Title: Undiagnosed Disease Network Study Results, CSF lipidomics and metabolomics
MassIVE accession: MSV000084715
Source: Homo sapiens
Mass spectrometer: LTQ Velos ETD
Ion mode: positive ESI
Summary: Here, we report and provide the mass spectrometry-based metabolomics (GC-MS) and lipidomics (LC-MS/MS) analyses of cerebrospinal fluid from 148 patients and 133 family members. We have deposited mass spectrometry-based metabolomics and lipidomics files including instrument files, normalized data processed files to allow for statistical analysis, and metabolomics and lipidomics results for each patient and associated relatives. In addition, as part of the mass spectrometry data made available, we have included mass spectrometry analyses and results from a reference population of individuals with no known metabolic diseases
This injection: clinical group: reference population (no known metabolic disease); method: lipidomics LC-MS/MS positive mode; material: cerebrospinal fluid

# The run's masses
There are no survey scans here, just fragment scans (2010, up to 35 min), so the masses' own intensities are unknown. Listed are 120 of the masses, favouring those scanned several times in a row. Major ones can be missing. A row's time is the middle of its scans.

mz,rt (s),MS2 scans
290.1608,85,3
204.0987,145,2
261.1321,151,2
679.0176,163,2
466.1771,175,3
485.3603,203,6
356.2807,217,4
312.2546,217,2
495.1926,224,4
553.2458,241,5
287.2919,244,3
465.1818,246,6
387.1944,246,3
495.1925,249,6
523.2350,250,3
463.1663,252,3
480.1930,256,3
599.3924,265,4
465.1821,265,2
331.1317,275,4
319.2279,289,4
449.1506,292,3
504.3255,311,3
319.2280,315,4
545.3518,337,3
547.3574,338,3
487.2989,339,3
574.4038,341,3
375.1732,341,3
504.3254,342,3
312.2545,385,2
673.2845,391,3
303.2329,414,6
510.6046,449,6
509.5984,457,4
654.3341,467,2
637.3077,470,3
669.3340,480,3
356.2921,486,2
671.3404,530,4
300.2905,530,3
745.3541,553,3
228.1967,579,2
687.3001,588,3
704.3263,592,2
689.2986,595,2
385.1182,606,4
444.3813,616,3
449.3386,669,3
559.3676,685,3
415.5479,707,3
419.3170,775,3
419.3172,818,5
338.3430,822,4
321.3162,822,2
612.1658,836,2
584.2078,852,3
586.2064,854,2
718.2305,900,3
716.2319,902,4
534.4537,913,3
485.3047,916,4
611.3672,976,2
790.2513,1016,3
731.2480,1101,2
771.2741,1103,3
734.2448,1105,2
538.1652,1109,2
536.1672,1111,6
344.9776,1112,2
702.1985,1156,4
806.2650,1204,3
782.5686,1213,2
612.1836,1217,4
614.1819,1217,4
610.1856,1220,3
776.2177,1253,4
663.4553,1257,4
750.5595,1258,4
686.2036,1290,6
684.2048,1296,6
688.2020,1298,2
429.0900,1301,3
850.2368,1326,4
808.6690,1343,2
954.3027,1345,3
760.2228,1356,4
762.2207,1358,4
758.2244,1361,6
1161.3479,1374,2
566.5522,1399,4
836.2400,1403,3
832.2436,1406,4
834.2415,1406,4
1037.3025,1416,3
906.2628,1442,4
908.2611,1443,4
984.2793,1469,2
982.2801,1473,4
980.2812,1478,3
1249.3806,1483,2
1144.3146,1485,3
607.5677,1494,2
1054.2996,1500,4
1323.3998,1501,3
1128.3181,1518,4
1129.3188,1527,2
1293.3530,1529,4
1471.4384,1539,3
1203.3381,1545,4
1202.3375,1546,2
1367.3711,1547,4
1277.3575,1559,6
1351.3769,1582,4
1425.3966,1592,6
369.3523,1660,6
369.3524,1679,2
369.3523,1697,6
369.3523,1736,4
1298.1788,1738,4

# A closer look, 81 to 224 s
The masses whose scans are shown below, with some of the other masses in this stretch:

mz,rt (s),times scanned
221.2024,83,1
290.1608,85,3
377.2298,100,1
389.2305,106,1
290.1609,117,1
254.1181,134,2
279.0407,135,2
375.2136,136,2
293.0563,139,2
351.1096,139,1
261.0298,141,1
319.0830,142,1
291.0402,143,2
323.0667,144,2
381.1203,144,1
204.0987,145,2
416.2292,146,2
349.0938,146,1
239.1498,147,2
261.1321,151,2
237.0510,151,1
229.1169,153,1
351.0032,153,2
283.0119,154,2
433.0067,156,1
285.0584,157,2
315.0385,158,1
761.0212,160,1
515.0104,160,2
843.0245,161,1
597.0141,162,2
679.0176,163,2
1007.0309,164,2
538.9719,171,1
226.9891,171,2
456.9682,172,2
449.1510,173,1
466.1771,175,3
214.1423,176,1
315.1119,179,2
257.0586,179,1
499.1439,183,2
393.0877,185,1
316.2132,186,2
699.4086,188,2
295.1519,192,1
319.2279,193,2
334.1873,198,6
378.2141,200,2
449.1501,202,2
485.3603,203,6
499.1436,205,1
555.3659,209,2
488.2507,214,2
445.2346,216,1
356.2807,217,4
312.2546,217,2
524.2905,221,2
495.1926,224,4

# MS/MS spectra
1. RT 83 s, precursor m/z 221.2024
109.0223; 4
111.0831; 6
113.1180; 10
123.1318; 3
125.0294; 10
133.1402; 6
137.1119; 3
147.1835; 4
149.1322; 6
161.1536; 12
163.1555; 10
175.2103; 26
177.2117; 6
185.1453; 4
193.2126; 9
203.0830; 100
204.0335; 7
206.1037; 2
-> Fragments with one fitting formula: 149.1322 C11H17+.

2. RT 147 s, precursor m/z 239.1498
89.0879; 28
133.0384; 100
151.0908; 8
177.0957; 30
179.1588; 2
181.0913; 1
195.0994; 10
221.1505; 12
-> The ion is C10H23O6+. This scan alone may not settle the call. Much of the strong signal is not assigned to this ion.

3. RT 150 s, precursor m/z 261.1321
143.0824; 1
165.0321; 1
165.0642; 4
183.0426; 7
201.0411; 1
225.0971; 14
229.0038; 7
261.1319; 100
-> The ion is C10H22NaO6+. This ion alone may not settle the call.

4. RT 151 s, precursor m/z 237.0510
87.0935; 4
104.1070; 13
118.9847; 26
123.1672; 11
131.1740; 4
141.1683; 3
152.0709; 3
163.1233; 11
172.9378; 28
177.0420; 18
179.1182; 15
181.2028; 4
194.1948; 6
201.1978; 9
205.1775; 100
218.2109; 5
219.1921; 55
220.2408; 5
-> Unknown.

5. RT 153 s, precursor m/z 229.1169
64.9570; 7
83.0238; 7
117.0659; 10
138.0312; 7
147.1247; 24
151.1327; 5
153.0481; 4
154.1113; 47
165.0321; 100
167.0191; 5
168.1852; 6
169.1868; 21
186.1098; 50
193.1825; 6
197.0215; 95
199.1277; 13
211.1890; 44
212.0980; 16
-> Mass differences fit HNCO to 186.1098. Fragments with one fitting formula: 147.1247 C5H15N4O+, 117.0659 C4H9N2O2+, 83.0238 C3H3N2O+.

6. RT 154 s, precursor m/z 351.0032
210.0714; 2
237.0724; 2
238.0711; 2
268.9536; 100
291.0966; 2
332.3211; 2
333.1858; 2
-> Probably not a sample metabolite as such: salt cluster ion, C8H12O8Na5+. This scan alone may not settle the call.

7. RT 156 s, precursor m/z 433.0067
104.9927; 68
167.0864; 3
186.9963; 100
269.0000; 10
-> Probably not a sample metabolite as such: salt cluster ion, C10H15O10Na6+.

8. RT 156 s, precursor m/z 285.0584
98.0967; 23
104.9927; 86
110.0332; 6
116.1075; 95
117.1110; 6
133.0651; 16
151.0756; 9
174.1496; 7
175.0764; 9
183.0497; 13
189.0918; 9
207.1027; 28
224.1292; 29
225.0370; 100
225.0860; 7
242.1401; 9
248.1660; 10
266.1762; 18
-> Mass differences fit C2H4O2 to 225.0370.

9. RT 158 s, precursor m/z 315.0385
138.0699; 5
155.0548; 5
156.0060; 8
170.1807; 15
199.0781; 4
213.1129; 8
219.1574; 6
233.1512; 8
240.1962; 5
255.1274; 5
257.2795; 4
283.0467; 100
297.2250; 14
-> Best ion formula, uncertain: C7H18NaO8P2+. This scan alone may not settle the call.

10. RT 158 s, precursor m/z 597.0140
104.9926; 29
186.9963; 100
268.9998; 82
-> Probably not a sample metabolite as such: salt cluster ion, C14H21O14Na8+.

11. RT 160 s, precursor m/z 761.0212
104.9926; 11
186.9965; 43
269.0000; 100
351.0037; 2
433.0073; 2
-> Probably not a sample metabolite as such: salt cluster ion, C18H27O18Na10+.

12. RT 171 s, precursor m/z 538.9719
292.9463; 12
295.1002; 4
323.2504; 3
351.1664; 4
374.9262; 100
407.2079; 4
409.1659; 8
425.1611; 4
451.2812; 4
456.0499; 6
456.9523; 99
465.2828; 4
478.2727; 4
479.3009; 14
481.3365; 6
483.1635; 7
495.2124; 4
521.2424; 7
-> Reads as inorganic or metal-containing ion. This scan alone may not settle the call.

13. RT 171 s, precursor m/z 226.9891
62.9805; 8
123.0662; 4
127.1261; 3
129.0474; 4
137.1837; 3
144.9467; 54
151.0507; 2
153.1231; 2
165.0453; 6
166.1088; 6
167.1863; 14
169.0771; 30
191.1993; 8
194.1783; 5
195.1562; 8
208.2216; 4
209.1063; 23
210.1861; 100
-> Probably not a sample metabolite as such: salt cluster ion, C4H7O5Na4+. This scan alone may not settle the call.

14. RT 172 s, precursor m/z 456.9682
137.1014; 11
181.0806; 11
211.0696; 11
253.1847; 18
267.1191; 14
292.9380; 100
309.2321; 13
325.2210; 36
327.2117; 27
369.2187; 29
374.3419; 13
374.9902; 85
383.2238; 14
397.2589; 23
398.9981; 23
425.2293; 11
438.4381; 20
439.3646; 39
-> Reads as inorganic or metal-containing ion. This scan alone may not settle the call.

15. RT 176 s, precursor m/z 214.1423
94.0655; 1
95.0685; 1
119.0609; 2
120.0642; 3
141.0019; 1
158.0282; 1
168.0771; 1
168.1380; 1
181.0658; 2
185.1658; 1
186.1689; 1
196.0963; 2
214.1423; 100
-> Fragments with one fitting formula: 94.0655 C6H8N+.

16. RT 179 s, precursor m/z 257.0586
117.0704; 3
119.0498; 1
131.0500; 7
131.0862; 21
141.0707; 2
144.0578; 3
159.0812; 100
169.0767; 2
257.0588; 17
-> Candidate ion formulas, none certain: C11H14O5P+ 0.32; C12H14ClO4+ 0.12. Mass differences fit H3PO4 to 159.0812. Fragments with one fitting formula: 131.0862 C10H11+.

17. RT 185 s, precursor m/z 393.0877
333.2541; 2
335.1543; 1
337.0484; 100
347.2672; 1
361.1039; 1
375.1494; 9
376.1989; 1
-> Candidate ion formulas, none certain: C16H17N4O6S+ 0.11.

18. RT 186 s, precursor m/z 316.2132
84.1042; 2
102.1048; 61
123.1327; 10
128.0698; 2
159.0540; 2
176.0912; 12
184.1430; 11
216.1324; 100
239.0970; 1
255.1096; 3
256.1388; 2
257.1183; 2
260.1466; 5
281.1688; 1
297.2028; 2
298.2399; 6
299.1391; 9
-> The ion is C16H30NO5+. This scan alone may not settle the call.

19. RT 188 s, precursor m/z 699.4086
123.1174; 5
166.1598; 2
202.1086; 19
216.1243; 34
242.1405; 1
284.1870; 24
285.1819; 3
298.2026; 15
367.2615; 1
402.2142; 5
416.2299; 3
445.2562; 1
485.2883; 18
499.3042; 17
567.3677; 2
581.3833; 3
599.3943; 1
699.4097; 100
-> Fragments with one fitting formula: 166.1598 C11H20N+, 123.1174 C9H15+.

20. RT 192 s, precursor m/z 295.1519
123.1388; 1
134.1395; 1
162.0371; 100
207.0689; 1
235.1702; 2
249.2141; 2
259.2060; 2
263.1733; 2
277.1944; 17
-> Candidate ion formulas, none certain: C12H27N2O2S2+ 0.22.

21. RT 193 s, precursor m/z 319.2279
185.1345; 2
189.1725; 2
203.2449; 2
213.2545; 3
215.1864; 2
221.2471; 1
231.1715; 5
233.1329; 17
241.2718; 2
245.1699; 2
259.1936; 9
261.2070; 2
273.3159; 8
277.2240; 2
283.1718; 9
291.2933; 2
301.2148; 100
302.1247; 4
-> Best ion formula, uncertain: C20H31O3+.

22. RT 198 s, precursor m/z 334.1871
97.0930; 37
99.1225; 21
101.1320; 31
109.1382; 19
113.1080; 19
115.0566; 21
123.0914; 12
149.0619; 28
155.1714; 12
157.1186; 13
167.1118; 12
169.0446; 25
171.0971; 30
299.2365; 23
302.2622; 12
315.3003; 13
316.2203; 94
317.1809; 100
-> Fragments with one fitting formula: 123.0914 C7H11N2+, 113.1080 C6H13N2+, 101.1320 C7H17+.

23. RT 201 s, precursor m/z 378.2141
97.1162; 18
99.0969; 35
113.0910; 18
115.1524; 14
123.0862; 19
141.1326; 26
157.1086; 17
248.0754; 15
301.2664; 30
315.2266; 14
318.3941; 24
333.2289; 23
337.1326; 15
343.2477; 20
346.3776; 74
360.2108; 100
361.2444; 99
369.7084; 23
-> Fragments with one fitting formula: 157.1086 C6H13N4O+.

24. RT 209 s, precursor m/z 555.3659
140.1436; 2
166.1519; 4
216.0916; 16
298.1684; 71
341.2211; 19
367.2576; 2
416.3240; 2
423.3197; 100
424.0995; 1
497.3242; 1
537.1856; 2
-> Ion C29H51N2O8+, likely [M+H]+ of C29H50N2O8; structure open. This scan alone may not settle the call.
Peak assignments:
  341.2211 C18H31NO5+•
  298.1684 C18H22N2O2+•

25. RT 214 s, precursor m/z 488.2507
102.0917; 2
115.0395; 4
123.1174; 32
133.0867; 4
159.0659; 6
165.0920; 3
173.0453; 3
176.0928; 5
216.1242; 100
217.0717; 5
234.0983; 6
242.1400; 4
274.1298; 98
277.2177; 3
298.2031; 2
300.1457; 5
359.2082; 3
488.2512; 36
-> Best ion formula, uncertain: C23H38NO10+.
Peak assignments:
  488.2512 C23H38NO10+ precursor
  300.1457 C14H22NO6+
  274.1298 C12H20NO6+
  234.0983 C9H16NO6+
  217.0717 C9H13O6+
  216.1242 C10H18NO4+
  176.0928 C7H14NO4+
  159.0659 C7H11O4+
  133.0867 C6H13O3+
  123.1174 C9H15+

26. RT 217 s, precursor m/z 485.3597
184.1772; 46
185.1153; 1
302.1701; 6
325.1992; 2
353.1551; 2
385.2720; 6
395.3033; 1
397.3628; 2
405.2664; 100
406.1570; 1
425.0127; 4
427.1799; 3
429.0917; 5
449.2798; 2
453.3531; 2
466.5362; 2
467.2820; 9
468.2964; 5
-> Best ion formula, uncertain: C26H49N2O6+. This scan alone may not settle the call. Much of the strong signal is not assigned to this ion.

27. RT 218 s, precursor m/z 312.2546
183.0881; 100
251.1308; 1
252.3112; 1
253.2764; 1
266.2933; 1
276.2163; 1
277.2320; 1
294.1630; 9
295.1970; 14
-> The ion is C18H34NO3+. This scan alone may not settle the call.

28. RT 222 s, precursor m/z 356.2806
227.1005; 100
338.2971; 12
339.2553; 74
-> The ion is C20H38NO4+. This scan alone may not settle the call. Much of the strong signal is not assigned to this ion.

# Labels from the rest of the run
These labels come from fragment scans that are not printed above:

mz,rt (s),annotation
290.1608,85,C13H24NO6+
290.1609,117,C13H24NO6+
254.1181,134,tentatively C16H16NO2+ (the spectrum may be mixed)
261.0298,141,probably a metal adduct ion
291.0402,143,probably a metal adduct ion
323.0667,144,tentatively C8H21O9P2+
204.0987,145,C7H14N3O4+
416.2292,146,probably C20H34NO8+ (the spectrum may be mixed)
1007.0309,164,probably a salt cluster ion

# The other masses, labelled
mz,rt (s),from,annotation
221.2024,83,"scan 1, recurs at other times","no label (perhaps background, or a peak's tail)"
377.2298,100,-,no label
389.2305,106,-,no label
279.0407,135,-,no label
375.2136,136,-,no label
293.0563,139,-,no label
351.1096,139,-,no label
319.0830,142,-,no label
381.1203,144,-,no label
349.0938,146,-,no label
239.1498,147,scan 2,probably C10H23O6+ (the spectrum may be mixed)
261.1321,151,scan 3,probably C10H22NaO6+
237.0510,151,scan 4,no label
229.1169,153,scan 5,no label
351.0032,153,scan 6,probably a salt cluster ion
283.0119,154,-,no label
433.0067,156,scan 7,probably a salt cluster ion
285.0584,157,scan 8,no label
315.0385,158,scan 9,tentatively C7H18NaO8P2+
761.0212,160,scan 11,probably a salt cluster ion
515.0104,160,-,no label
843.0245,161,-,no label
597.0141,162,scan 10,probably a salt cluster ion
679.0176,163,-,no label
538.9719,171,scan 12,probably an inorganic or metal-containing ion
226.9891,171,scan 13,probably a salt cluster ion
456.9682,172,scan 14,probably an inorganic or metal-containing ion
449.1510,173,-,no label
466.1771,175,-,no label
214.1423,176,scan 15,no label
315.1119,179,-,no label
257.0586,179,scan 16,no label
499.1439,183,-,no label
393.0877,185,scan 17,no label
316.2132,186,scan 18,probably C16H30NO5+
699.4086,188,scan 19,no label
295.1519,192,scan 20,no label
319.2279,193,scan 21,tentatively C20H31O3+
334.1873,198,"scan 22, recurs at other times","no label (perhaps background, or a peak's tail)"
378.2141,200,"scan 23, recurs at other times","no label (perhaps background, or a peak's tail)"
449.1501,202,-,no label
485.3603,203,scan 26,tentatively C26H49N2O6+ (the spectrum may be mixed)
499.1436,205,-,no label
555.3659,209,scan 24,probably C29H50N2O8 [M+H]+
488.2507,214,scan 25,tentatively C23H38NO10+
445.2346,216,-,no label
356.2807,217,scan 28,probably C20H38NO4+ (the spectrum may be mixed)
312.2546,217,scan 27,probably C18H34NO3+
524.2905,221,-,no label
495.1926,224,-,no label